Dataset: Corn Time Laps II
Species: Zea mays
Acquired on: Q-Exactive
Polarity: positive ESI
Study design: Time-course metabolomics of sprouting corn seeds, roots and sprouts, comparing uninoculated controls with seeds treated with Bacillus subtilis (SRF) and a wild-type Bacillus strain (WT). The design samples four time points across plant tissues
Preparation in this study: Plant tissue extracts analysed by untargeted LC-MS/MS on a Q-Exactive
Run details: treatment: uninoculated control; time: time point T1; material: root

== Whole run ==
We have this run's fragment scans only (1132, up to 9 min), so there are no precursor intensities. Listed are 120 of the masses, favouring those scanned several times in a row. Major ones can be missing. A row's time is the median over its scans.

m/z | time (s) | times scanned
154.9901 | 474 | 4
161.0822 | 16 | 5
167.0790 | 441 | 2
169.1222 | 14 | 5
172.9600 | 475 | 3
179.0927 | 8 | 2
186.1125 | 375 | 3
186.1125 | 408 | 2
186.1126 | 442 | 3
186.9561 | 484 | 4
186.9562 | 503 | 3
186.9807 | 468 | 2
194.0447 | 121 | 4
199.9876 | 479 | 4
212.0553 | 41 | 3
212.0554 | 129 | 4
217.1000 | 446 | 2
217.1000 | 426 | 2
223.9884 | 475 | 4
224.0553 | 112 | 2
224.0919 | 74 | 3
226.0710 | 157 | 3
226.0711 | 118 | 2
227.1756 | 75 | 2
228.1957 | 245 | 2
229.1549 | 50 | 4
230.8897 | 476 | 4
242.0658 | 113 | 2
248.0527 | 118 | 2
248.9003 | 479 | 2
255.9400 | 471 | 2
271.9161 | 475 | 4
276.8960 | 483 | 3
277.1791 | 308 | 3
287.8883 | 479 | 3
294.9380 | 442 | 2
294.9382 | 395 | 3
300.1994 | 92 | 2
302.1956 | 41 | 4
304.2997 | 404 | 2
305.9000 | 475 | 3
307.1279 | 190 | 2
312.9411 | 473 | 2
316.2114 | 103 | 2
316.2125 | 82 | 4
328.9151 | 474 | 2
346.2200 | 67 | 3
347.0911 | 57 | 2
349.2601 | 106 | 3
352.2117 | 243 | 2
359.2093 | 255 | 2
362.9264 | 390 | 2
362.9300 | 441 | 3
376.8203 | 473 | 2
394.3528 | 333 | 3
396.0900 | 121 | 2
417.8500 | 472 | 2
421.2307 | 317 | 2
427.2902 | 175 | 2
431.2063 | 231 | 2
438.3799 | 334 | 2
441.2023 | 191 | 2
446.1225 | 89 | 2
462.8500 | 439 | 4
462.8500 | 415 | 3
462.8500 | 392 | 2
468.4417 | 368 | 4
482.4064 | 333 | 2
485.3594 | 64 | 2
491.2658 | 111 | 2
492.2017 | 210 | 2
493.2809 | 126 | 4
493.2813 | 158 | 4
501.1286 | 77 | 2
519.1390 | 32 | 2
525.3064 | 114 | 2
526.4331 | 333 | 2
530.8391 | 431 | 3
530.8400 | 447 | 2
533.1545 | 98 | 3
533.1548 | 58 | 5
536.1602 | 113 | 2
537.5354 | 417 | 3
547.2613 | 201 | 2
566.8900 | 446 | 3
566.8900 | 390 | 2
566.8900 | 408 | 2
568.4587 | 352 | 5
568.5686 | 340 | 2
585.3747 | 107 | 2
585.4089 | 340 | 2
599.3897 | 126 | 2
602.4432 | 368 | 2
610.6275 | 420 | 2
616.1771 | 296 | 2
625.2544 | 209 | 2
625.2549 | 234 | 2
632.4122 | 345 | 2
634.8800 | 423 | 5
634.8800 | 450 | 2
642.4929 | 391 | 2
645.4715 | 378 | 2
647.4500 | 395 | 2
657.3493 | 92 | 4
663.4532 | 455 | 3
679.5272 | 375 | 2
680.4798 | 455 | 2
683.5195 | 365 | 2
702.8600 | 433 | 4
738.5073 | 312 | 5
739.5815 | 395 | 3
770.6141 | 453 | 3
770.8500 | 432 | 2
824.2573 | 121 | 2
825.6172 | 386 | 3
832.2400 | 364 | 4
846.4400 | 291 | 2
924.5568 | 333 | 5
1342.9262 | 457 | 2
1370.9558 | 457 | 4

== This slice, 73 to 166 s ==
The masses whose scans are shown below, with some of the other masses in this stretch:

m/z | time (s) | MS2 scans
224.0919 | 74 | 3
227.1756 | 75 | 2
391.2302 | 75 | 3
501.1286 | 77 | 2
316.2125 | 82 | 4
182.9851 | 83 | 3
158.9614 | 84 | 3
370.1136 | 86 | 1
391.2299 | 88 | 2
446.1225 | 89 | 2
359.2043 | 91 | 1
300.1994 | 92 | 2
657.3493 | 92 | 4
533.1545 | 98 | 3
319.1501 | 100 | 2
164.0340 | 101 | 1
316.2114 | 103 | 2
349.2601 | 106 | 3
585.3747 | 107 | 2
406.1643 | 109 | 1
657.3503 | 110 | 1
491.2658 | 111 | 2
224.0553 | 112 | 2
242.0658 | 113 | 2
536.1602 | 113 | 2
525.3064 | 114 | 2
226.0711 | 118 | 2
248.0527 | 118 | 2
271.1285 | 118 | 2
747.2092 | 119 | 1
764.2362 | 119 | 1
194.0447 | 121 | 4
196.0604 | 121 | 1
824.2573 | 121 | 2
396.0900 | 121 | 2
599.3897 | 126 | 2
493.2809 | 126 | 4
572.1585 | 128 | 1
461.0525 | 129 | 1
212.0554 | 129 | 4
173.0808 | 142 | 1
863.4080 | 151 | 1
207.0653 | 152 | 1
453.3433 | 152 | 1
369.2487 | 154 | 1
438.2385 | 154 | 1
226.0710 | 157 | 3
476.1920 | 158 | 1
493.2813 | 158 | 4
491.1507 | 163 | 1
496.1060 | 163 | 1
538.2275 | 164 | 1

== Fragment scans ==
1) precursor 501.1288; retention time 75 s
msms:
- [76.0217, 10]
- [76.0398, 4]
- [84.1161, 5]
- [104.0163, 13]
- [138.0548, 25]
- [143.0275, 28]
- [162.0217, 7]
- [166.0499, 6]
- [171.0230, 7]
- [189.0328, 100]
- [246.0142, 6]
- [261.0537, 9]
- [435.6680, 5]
Ion formula probably C19H25N4O10S+.
Fragment ions: 166.0499 C8H8NO3+; 162.0217 C5H8NO3S+; 143.0275 C5H7N2OS+; 138.0548 C7H8NO2+; 104.0163 C3H6NOS+; 76.0398 C2H6NO2+; 76.0217 C2H6NS+

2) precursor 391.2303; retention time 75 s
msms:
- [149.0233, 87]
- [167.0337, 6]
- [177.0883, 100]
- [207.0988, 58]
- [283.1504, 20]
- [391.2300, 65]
Likely Hexa(methoxymethyl)melamine, COCN(COC)c1nc(N(COC)COC)nc(N(COC)COC)n1 (C15H30N6O6, [M+H]+). Class: Organonitrogen compounds.
Candidates for C15H30N6O6 [M+H]+, with the chance of each: 0.79 Hexa(methoxymethyl)melamine, COCN(COC)c1nc(N(COC)COC)nc(N(COC)COC)n1; 0.21 none of these
Fragment ions: 391.2300 C15H31N6O6+ (precursor); 207.0988 C8H11N6O+; 177.0883 C7H9N6+; 167.0337 C8H7O4+; 149.0233 C8H5O3+

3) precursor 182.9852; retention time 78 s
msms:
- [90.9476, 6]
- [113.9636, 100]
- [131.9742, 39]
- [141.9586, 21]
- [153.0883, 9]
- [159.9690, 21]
Likely inorganic or metal-containing ion.

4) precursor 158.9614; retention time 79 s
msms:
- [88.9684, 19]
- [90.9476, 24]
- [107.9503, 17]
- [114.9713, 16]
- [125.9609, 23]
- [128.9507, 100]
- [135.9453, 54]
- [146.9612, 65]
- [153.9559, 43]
Likely salt cluster ion.

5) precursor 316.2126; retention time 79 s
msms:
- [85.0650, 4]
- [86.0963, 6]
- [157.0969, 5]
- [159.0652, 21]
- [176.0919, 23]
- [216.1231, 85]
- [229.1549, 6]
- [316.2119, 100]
Tentatively COC(=O)CCC(=O)OCCN1C(C)(C)CC(O)CC1(C)C (C16H29NO5, [M+H]+).
Candidates for C16H29NO5 [M+H]+, with the chance of each: 0.65 COC(=O)CCC(=O)OCCN1C(C)(C)CC(O)CC1(C)C; 0.06 C=C(CC(=O)OC)OOCCN1C(C)(C)CC(O)CC1(C)C; 0.03 COC(=O)CCC(=O)OCCN1C(C)(C)CCC(O)C1(C)C; 0.26 none of these
Fragment ions: 316.2119 C16H30NO5+ (precursor); 216.1231 C10H18NO4+; 176.0919 C7H14NO4+; 159.0652 C7H11O4+; 86.0963 C5H12N+; 85.0650 C5H9O+

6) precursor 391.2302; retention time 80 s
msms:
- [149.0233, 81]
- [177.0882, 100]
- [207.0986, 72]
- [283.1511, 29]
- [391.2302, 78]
Likely Hexa(methoxymethyl)melamine, COCN(COC)c1nc(N(COC)COC)nc(N(COC)COC)n1 (C15H30N6O6, [M+H]+). Class: Organonitrogen compounds.
Candidates for C15H30N6O6 [M+H]+, with the chance of each: 0.79 Hexa(methoxymethyl)melamine, COCN(COC)c1nc(N(COC)COC)nc(N(COC)COC)n1; 0.21 none of these
Fragment ions: 391.2302 C15H31N6O6+ (precursor); 283.1511 C13H21N3O4+•; 177.0882 C7H9N6+; 149.0233 C8H5O3+

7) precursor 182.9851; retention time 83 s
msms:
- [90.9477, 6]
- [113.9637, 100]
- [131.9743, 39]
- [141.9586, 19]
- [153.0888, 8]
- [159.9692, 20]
Likely inorganic or metal-containing ion.

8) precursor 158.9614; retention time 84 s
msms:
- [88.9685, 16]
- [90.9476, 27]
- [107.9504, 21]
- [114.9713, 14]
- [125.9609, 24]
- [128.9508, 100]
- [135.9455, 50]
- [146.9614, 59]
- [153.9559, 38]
Likely salt cluster ion.

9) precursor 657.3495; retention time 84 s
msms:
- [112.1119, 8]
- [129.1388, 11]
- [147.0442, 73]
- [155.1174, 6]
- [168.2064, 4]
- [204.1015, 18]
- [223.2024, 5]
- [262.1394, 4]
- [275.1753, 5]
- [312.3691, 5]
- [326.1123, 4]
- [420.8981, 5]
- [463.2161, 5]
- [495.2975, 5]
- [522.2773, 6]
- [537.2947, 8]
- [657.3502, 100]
Ion formula probably C34H49N4O9+. A better scan would help confirm this.
Fragment ions: 657.3502 C34H49N4O9+ (precursor); 522.2773 C33H36N3O3+; 495.2975 C28H39N4O4+; 326.1123 C17H16N3O4+; 275.1753 C16H23N2O2+; 262.1394 C10H20N3O5+; 204.1015 C12H14NO2+; 155.1174 C8H15N2O+; 147.0442 C9H7O2+; 129.1388 C7H17N2+; 112.1119 C7H14N+

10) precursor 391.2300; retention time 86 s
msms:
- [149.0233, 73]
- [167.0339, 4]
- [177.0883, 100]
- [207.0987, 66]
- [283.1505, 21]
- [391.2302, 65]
Likely Hexa(methoxymethyl)melamine, COCN(COC)c1nc(N(COC)COC)nc(N(COC)COC)n1 (C15H30N6O6, [M+H]+). Class: Organonitrogen compounds.
Candidates for C15H30N6O6 [M+H]+, with the chance of each: 0.79 Hexa(methoxymethyl)melamine, COCN(COC)c1nc(N(COC)COC)nc(N(COC)COC)n1; 0.21 none of these
Fragment ions: 391.2302 C15H31N6O6+ (precursor); 177.0883 C7H9N6+; 167.0339 C8H7O4+; 149.0233 C8H5O3+

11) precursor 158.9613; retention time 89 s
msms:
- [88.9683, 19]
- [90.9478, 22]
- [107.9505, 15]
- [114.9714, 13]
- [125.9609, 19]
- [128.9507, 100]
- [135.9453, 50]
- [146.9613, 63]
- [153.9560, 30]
Likely salt cluster ion.

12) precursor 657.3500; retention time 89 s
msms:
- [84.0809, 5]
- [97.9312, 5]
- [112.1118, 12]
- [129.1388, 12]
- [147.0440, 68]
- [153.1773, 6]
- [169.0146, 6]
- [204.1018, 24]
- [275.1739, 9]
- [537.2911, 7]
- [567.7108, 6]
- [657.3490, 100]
Ion formula probably C34H49N4O9+. A better scan would help confirm this.
Fragment ions: 657.3490 C34H49N4O9+ (precursor); 537.2911 C26H41N4O8+; 275.1739 C16H23N2O2+; 204.1018 C12H14NO2+; 147.0440 C9H7O2+; 129.1388 C7H17N2+; 112.1118 C7H14N+; 84.0809 C5H10N+

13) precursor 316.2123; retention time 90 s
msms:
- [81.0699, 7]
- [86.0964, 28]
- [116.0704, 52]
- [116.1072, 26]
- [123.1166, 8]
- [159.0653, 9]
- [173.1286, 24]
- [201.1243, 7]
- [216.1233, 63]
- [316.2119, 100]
Tentatively COC(=O)CCC(=O)OCCN1C(C)(C)CC(O)CC1(C)C (C16H29NO5, [M+H]+).
Candidates for C16H29NO5 [M+H]+, with the chance of each: 0.62 COC(=O)CCC(=O)OCCN1C(C)(C)CC(O)CC1(C)C; 0.07 C=C(CC(=O)OC)OOCCN1C(C)(C)CC(O)CC1(C)C; 0.03 COC(=O)CCC(=O)OCCN1C(C)(C)CCC(O)C1(C)C; 0.28 none of these
Fragment ions: 316.2119 C16H30NO5+ (precursor); 216.1233 C10H18NO4+; 159.0653 C7H11O4+; 123.1166 C9H15+; 116.1072 C6H14NO+; 116.0704 C5H10NO2+; 86.0964 C5H12N+; 81.0699 C6H9+

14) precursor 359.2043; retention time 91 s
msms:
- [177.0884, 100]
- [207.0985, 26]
No formula scored well. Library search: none.

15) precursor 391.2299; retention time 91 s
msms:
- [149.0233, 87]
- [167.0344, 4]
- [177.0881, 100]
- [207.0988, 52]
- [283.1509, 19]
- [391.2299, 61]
Likely Hexa(methoxymethyl)melamine, COCN(COC)c1nc(N(COC)COC)nc(N(COC)COC)n1 (C15H30N6O6, [M+H]+). Class: Organonitrogen compounds.
Candidates for C15H30N6O6 [M+H]+, with the chance of each: 0.79 Hexa(methoxymethyl)melamine, COCN(COC)c1nc(N(COC)COC)nc(N(COC)COC)n1; 0.21 none of these
Fragment ions: 391.2299 C15H31N6O6+ (precursor); 207.0988 C8H11N6O+; 177.0881 C7H9N6+; 149.0233 C8H5O3+

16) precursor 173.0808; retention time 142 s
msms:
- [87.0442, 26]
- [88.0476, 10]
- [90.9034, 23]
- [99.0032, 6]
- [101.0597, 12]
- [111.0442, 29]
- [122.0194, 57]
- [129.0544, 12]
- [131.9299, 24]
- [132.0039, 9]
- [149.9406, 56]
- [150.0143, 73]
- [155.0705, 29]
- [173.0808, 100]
The ion is C8H13O4+. Possibly formed in the source. Much of the strong signal is not assigned to this ion.

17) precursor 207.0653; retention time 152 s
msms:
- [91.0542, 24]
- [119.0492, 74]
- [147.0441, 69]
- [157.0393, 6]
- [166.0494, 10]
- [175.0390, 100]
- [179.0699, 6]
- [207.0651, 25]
The ion is C11H11O4+. Class: Cinnamic acids and derivatives.
Fragment ions: 207.0651 C11H11O4+ (precursor); 179.0699 C10H11O3+ loss of CO; 175.0390 C10H7O3+ loss of CH4O; 147.0441 C9H7O2+ loss of C2H4O2; 119.0492 C8H7O+ loss of C3H4O3; 91.0542 C7H7+

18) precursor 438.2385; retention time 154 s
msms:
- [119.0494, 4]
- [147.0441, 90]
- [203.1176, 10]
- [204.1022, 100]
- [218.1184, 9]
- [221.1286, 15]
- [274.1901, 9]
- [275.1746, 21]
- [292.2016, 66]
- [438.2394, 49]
Formula C25H31N3O4, ion [M+H]+. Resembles Dicoumaroyl Spermidine (O=C(C=Cc1ccc(O)cc1)NCCCCNCCCNC(=O)C=Cc1ccc(O)cc1) but not peak for peak; possibly an isomer. Compound class: Benzenoids / Benzene and substituted derivatives.
Fragment ions: 438.2394 C25H32N3O4+ (precursor); 292.2016 C16H26N3O2+; 275.1746 C16H23N2O2+; 274.1901 C16H24N3O+; 221.1286 C12H17N2O2+; 204.1022 C12H14NO2+; 203.1176 C12H15N2O+; 147.0441 C9H7O2+; 119.0494 C8H7O+

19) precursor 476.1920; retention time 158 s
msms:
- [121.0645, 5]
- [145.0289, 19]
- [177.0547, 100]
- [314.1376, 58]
Likely formula C24H29NO9 ([M+H]+, ion C24H30NO9+). Class: Organooxygen compounds.
Candidates for C24H29NO9 [M+H]+, with the chance of each: 0.47 COc1cc(C=CC(=O)NCCc2ccc(O)cc2)ccc1OC1OC(CO)C(O)C(O)C1O; 0.30 N-feruloyl tyramine-4-O-glucoside, COc1cc(C=CC(=O)NCCc2ccc(OC3OC(CO)C(O)C(O)C3O)cc2)ccc1O; 0.23 none of these
Fragment ions: 314.1376 C18H20NO4+; 177.0547 C10H9O3+; 145.0289 C9H5O2+; 121.0645 C8H9O+

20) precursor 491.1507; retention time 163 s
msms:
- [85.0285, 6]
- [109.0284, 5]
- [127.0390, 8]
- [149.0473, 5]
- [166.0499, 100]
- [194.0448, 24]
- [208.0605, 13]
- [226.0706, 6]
Likely formula C19H23NO13 ([M+NH4]+, ion C19H27N2O13+). Class: Organooxygen compounds.
Candidates for C19H23NO13 [M+NH4]+, with the chance of each: 0.15 COc1ccc2c(c1)OC(OC1OC(COC(=O)CC(=O)O)C(O)C(O)C1O)C(=O)N2OC (in silico); 0.85 none of these
Fragment ions: 226.0706 C10H12NO5+; 208.0605 C10H10NO4+; 194.0448 C9H8NO4+; 166.0499 C8H8NO3+; 127.0390 C6H7O3+; 109.0284 C6H5O2+; 85.0285 C4H5O2+

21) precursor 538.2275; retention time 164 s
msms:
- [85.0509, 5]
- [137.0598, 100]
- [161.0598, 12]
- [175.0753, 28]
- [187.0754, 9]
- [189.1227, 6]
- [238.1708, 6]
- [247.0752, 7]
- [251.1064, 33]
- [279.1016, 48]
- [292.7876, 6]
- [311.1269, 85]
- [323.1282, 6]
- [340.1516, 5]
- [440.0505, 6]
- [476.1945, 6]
Formula C26H32O11, ion [M+NH4]+. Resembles Dehydrodiconiferyl alcohol 4-O-beta-D-glucopyranoside (COc1cc(C2Oc3c(OC)cc(C=CCO)cc3C2CO)ccc1OC1OC(CO)C(O)C(O)C1O) but not peak for peak; possibly an isomer. Class: 2-arylbenzofuran flavonoids.
Fragment ions: 311.1269 C19H19O4+; 279.1016 C18H15O3+; 251.1064 C17H15O2+; 247.0752 C17H11O2+; 187.0754 C12H11O2+; 175.0753 C11H11O2+; 161.0598 C10H9O2+; 137.0598 C8H9O2+

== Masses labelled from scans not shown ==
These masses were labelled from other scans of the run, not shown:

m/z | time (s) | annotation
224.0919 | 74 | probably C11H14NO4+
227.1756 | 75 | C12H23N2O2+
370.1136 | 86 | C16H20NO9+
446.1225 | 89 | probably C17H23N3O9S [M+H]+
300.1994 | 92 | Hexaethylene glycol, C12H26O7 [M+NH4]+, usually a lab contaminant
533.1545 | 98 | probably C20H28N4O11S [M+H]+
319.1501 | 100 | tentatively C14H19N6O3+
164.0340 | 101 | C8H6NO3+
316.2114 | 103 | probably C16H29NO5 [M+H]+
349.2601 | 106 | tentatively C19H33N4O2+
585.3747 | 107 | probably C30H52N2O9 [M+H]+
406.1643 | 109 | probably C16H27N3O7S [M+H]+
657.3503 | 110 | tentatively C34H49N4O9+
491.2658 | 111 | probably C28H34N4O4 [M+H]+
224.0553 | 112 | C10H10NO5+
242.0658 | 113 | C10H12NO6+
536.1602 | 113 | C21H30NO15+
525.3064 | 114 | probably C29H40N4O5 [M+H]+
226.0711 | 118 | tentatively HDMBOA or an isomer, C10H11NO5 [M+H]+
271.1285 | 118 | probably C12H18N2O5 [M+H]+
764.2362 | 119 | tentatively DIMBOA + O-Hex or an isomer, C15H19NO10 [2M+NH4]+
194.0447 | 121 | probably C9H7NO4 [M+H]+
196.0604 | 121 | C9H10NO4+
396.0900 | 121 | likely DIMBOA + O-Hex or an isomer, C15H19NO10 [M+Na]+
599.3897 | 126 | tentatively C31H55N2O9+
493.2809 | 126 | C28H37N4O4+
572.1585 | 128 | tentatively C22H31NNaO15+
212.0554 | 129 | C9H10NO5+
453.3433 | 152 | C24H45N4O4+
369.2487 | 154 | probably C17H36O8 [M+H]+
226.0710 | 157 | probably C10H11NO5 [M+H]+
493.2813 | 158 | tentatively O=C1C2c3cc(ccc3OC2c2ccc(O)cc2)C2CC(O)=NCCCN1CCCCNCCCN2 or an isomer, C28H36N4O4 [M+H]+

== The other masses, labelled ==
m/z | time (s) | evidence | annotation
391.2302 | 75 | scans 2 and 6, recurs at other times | likely Hexa(methoxymethyl)melamine, C15H30N6O6 [M+H]+, usually a lab contaminant (perhaps background, or a peak's tail)
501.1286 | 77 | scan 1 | tentatively C19H25N4O10S+
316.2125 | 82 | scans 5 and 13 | tentatively COC(=O)CCC(=O)OCCN1C(C)(C)CC(O)CC1(C)C, C16H29NO5 [M+H]+, usually a lab contaminant
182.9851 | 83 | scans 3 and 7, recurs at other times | probably an inorganic or metal-containing ion (perhaps background, or a peak's tail)
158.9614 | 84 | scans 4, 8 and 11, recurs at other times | probably a salt cluster ion (perhaps background, or a peak's tail)
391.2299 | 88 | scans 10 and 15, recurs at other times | likely Hexa(methoxymethyl)melamine, C15H30N6O6 [M+H]+, usually a lab contaminant (perhaps background, or a peak's tail)
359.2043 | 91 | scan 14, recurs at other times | no label (perhaps background, or a peak's tail)
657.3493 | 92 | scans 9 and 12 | tentatively C34H49N4O9+
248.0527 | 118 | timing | probably [M+Na]+ of the molecule that gives 226.0711 (tentatively HDMBOA or an isomer)
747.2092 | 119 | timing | probably [2M+H]+ of the molecule that gives 764.2362 (tentatively DIMBOA + O-Hex or an isomer)
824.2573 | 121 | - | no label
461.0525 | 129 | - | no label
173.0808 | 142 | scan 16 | probably C8H13O4+ (the spectrum may be mixed)
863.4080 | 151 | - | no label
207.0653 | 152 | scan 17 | C11H11O4+
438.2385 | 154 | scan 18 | tentatively Dicoumaroyl Spermidine or an isomer, C25H31N3O4 [M+H]+
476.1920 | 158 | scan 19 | probably C24H29NO9 [M+H]+
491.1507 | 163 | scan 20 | probably C19H23NO13 [M+NH4]+
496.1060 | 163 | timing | probably [M+Na]+ of the molecule that gives 491.1507 (C19H23NO13)
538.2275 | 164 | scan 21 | tentatively Dehydrodiconiferyl alcohol 4-O-beta-D-glucopyranoside or an isomer, C26H32O11 [M+NH4]+

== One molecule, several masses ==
- At 118 s, 2 masses probably come from one molecule, tentatively HDMBOA or an isomer (C10H11NO5): 226.0711 [M+H]+ and 248.0527 [M+Na]+.
- At 119 s, 2 masses probably come from one molecule, tentatively DIMBOA + O-Hex or an isomer (C15H19NO10): 764.2362 [2M+NH4]+ and 747.2092 [2M+H]+.
- At 163 s, 2 masses probably come from one molecule, C19H23NO13: 491.1507 [M+NH4]+ and 496.1060 [M+Na]+.